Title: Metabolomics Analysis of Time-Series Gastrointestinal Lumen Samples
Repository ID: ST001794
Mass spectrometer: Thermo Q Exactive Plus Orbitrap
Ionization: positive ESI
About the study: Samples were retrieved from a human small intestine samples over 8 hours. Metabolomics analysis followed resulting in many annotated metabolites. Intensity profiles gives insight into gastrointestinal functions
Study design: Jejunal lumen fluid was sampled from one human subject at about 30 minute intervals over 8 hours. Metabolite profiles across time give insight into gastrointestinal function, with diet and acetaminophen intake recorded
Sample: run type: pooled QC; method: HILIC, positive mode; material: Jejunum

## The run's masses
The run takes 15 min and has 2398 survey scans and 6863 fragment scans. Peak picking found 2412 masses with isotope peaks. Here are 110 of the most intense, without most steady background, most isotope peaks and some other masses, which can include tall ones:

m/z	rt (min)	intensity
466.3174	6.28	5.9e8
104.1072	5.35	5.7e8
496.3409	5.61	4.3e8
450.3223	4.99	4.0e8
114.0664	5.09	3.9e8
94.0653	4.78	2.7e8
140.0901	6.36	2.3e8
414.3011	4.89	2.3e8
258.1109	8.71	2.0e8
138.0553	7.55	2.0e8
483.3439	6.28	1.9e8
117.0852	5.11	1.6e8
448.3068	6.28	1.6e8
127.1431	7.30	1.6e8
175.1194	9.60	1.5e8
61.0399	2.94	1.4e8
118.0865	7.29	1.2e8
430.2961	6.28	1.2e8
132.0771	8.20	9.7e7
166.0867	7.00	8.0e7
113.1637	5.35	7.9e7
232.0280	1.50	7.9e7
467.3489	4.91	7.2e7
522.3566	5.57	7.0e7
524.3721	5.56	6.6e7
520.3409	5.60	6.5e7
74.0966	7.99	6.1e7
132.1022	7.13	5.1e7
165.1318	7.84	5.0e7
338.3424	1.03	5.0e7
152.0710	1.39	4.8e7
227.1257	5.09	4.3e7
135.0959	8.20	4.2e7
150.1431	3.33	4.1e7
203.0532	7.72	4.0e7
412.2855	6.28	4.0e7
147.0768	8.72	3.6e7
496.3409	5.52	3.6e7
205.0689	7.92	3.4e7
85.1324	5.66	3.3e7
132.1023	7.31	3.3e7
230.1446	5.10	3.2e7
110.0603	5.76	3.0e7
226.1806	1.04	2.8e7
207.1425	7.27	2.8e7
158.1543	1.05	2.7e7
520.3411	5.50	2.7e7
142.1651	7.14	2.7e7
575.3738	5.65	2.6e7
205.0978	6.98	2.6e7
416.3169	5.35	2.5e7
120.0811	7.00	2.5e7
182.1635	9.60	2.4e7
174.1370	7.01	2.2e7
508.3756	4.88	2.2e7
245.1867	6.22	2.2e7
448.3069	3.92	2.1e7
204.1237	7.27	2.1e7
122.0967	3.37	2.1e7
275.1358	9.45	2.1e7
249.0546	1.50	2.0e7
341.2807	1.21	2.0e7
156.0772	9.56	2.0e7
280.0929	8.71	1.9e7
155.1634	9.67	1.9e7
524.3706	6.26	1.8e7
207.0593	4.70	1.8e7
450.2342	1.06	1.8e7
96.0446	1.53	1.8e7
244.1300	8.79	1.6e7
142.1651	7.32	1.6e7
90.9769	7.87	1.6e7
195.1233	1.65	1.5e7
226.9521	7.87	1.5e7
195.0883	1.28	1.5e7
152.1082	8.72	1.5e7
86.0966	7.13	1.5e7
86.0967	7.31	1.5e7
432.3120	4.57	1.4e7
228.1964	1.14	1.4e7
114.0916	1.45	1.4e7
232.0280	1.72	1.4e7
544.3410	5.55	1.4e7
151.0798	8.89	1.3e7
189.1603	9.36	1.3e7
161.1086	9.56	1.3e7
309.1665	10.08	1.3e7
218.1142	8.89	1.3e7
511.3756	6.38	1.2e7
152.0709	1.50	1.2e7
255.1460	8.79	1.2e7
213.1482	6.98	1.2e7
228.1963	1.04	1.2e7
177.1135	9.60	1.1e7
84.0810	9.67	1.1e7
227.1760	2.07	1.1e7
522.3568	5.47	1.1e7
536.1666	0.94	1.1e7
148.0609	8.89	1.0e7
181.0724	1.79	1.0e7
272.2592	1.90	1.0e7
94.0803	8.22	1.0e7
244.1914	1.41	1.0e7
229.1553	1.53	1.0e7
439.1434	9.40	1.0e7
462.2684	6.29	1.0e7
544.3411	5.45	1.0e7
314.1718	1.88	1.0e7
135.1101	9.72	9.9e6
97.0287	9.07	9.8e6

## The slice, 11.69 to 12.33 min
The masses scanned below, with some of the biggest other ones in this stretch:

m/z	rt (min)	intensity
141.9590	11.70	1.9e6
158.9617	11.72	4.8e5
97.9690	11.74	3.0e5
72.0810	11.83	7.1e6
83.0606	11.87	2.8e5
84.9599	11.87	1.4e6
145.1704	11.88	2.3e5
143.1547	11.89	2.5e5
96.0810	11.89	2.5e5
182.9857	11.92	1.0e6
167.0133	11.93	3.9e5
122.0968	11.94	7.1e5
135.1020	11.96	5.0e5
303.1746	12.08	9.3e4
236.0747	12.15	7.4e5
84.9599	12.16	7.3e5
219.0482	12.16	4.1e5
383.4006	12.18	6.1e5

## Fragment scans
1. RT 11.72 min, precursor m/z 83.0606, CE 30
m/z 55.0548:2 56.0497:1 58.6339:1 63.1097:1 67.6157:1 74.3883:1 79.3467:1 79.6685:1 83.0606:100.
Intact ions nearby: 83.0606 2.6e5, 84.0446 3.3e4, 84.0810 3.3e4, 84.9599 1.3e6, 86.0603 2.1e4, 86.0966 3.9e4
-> Likely formula C4H6N2 ([M+H]+, ion C4H7N2+).

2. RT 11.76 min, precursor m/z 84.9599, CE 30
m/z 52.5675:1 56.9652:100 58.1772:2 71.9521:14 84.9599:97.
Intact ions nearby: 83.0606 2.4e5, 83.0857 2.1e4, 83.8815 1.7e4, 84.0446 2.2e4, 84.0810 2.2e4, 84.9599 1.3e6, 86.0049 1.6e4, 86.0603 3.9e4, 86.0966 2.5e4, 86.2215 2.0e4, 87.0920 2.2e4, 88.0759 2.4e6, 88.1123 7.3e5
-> Reads as inorganic or metal-containing ion. This scan alone may not settle the call. Confidence 0.78.

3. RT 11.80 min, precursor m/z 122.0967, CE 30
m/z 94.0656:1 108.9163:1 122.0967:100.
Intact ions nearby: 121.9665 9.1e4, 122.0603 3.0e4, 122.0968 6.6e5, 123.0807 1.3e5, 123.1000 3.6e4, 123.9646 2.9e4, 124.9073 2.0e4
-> Likely formula C8H11N ([M+H]+, ion C8H12N+). This scan alone may not settle the call. Confidence 0.71.
Possible structures for C8H11N [M+H]+ (probability):
N-ethylaniline, CCNc1ccccc1 23%
2-Ethylaniline, CCc1ccccc1N 3%
none of these 74%

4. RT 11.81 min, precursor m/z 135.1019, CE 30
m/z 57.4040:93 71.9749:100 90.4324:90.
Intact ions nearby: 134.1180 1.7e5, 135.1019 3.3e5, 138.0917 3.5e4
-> Ion formula probably C6H15O3+. This scan alone may not settle the call. Much of the strong signal is not assigned to this ion.

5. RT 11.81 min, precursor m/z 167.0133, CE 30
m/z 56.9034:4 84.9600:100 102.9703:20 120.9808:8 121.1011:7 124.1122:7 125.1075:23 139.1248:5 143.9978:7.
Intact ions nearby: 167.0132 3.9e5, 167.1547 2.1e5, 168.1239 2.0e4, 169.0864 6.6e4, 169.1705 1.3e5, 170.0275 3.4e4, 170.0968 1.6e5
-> Probably not a sample metabolite as such: calcium adduct ion, CaC5H7N2O2+. Confidence 0.83.

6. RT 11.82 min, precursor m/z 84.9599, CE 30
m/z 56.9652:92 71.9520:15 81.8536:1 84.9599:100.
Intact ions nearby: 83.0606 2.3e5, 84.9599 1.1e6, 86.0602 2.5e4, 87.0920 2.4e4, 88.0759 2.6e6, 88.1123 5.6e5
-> Reads as inorganic or metal-containing ion. This scan alone may not settle the call. Confidence 0.78.

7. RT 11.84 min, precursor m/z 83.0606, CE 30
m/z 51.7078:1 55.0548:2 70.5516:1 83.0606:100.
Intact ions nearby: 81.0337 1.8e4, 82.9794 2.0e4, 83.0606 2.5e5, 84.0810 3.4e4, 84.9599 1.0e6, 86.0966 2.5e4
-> Composition C4H7N2+; not identified further. This scan alone may not settle the call.

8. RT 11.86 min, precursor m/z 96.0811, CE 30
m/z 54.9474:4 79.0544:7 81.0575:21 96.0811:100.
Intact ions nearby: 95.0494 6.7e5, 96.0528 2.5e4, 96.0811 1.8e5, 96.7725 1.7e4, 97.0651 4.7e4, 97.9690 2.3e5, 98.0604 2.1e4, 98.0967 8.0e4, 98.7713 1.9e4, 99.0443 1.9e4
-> Tentatively 2,5-Dimethyl-1H-pyrrole, Cc1ccc(C)[nH]1 (C6H9N, [M+H]+). Confidence 0.63.
Possible structures for C6H9N [M+H]+ (probability):
2,5-Dimethyl-1H-pyrrole, Cc1ccc(C)[nH]1 63%
2,4-dimethyl-1H-pyrrole, Cc1c[nH]c(C)c1 7%
none of these 30%

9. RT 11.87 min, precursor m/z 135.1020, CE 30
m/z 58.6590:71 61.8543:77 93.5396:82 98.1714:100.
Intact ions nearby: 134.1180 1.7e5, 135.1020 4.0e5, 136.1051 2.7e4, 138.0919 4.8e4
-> Composition C6H15O3+; not identified further. This scan alone may not settle the call. Much of the strong signal is not assigned to this ion.

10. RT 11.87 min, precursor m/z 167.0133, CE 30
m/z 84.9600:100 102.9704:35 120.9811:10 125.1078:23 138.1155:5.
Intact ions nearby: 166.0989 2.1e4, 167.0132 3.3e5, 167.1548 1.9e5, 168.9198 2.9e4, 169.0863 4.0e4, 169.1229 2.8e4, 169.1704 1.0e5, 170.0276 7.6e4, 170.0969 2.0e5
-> Reads as inorganic or metal-containing ion. Confidence 0.65.

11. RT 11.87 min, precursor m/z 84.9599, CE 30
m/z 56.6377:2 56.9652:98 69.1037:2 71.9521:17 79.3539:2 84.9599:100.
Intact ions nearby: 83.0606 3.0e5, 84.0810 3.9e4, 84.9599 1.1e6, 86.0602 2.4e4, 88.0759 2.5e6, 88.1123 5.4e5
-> Reads as inorganic or metal-containing ion. Confidence 0.80.

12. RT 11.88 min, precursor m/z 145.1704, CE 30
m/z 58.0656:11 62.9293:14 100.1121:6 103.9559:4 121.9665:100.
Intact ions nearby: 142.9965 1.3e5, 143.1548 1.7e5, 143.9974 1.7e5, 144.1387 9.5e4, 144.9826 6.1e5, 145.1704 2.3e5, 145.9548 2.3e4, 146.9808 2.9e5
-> Ion formula probably C8H21N2+. Much of the strong signal is not assigned to this ion. The spectrum may be mixed.

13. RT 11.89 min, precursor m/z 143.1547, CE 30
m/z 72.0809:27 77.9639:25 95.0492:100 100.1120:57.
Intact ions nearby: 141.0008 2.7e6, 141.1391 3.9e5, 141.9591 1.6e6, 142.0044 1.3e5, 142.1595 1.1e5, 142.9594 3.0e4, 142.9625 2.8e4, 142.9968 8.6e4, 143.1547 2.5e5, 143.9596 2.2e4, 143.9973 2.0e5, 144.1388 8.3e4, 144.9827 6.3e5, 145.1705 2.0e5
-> Ion formula probably C8H19N2+. Much of the strong signal is not assigned to this ion.

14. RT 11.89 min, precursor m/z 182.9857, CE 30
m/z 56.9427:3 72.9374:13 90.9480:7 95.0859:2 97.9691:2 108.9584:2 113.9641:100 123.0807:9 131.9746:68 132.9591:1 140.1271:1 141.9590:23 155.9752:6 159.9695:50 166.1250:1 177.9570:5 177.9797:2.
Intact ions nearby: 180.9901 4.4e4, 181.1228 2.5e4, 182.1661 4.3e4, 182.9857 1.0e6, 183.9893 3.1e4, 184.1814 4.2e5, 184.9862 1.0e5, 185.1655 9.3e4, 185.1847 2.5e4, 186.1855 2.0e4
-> Reads as inorganic or metal-containing ion. Confidence 0.80.

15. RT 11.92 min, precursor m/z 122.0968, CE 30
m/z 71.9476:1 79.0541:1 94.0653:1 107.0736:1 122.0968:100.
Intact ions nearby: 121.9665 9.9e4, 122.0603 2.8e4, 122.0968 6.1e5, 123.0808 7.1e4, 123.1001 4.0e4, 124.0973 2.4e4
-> Fragment formulas: 94.0653 C6H8N+, 79.0541 C6H7+. Likely formula C8H11N ([M+H]+, ion C8H12N+). Confidence 0.85.
Possible structures for C8H11N [M+H]+ (probability):
5-Ethyl-2-methylpyridine, CCc1ccc(C)nc1 37%
2-Ethyl-5-methylpyridine, CCc1ccc(C)cn1 12%
2,4,6-Trimethylpyridine, Cc1cc(C)nc(C)c1 10%
2-ethyl-6-methylpyridine, CCc1cccc(C)n1 4%
none of these 37%

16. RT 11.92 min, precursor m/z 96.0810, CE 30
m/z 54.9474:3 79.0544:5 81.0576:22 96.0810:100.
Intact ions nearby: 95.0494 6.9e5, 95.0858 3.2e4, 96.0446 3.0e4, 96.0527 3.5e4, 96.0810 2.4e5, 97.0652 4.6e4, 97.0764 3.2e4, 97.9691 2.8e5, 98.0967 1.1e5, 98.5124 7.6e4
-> Tentatively 2,5-Dimethyl-1H-pyrrole, Cc1ccc(C)[nH]1 (C6H9N, [M+H]+). Confidence 0.63.
Possible structures for C6H9N [M+H]+ (probability):
2,5-Dimethyl-1H-pyrrole, Cc1ccc(C)[nH]1 63%
2,4-dimethyl-1H-pyrrole, Cc1c[nH]c(C)c1 7%
none of these 30%

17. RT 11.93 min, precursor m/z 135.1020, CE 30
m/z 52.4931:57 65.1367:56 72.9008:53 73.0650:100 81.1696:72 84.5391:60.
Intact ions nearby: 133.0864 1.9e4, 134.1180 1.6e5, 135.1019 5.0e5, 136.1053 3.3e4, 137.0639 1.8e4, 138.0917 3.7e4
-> Composition C6H15O3+; not identified further. This scan alone may not settle the call. Much of the strong signal is not assigned to this ion.

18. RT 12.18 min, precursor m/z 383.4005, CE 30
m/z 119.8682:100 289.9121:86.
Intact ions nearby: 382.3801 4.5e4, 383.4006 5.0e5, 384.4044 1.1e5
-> Ion formula probably C24H51N2O+. This scan alone may not settle the call. Much of the strong signal is not assigned to this ion.

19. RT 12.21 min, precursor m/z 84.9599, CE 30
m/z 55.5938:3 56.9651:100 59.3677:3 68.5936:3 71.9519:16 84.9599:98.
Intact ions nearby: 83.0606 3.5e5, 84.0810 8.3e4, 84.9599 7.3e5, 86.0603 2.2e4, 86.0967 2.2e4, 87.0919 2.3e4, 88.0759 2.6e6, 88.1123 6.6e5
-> Reads as inorganic or metal-containing ion. This scan alone may not settle the call. Confidence 0.78.

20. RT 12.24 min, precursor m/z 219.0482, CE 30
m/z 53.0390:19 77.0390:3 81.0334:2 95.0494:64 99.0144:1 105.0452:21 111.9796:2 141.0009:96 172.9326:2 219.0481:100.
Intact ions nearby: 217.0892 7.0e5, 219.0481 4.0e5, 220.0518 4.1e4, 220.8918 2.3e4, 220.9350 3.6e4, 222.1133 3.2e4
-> Likely formula C12H10O2S ([M+H]+, ion C12H11O2S+). Confidence 1.00. Likely class: Benzene and substituted derivatives.
Possible structures for C12H10O2S [M+H]+ (probability):
Diphenylsulfone, O=S(=O)(c1ccccc1)c1ccccc1 47%
none of these 53%

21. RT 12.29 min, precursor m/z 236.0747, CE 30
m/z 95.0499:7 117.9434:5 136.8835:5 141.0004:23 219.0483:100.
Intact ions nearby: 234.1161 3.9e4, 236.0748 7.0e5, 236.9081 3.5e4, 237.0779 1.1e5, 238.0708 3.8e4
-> C12H10O2S, seen as [M+NH4]+; assigned to Diphenylsulfone, O=S(=O)(c1ccccc1)c1ccccc1. Confidence 0.95. Likely class: Benzene and substituted derivatives.
Possible structures for C12H10O2S [M+NH4]+ (probability):
Diphenylsulfone, O=S(=O)(c1ccccc1)c1ccccc1 95%
none of these 5%

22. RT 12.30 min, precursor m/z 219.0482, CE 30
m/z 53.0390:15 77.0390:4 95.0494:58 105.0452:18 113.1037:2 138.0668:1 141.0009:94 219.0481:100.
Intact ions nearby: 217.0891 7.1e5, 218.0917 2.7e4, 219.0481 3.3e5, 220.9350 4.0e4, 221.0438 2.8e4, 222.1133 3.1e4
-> Assigned ions: 141.0009 C6H5O2S+, 95.0494 C6H7O+, 53.0390 C4H5+. Likely formula C12H10O2S ([M+H]+, ion C12H11O2S+). Confidence 1.00. Likely class: Benzene and substituted derivatives.
Possible structures for C12H10O2S [M+H]+ (probability):
Diphenylsulfone, O=S(=O)(c1ccccc1)c1ccccc1 47%
none of these 53%

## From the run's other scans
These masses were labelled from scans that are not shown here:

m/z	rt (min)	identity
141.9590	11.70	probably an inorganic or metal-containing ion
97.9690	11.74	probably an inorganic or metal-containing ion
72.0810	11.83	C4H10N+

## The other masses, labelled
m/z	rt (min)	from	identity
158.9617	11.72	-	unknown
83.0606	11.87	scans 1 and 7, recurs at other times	probably C4H6N2 [M+H]+ (perhaps background, or a peak's tail)
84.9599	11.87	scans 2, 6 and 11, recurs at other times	probably an inorganic or metal-containing ion (perhaps background, or a peak's tail)
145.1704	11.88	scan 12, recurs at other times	tentatively C8H21N2+ (the spectrum may be mixed) (perhaps background, or a peak's tail)
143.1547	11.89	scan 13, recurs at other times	tentatively C8H19N2+ (the spectrum may be mixed) (perhaps background, or a peak's tail)
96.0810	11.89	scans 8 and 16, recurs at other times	tentatively 2,5-Dimethyl-1H-pyrrole, C6H9N [M+H]+ (perhaps background, or a peak's tail)
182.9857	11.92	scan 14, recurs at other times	probably an inorganic or metal-containing ion (perhaps background, or a peak's tail)
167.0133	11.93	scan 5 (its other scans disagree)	probably a calcium adduct ion
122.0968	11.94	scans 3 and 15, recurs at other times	probably C8H11N [M+H]+ (perhaps background, or a peak's tail)
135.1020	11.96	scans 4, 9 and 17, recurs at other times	tentatively C6H15O3+ (the spectrum may be mixed) (perhaps background, or a peak's tail)
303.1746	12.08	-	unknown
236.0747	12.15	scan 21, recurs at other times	Diphenylsulfone, C12H10O2S [M+NH4]+, usually a lab contaminant (perhaps background, or a peak's tail)
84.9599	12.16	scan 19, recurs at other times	probably an inorganic or metal-containing ion (perhaps background, or a peak's tail)
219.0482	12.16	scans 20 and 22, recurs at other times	probably C12H10O2S [M+H]+ (perhaps background, or a peak's tail)
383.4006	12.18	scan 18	tentatively C24H51N2O+ (the spectrum may be mixed)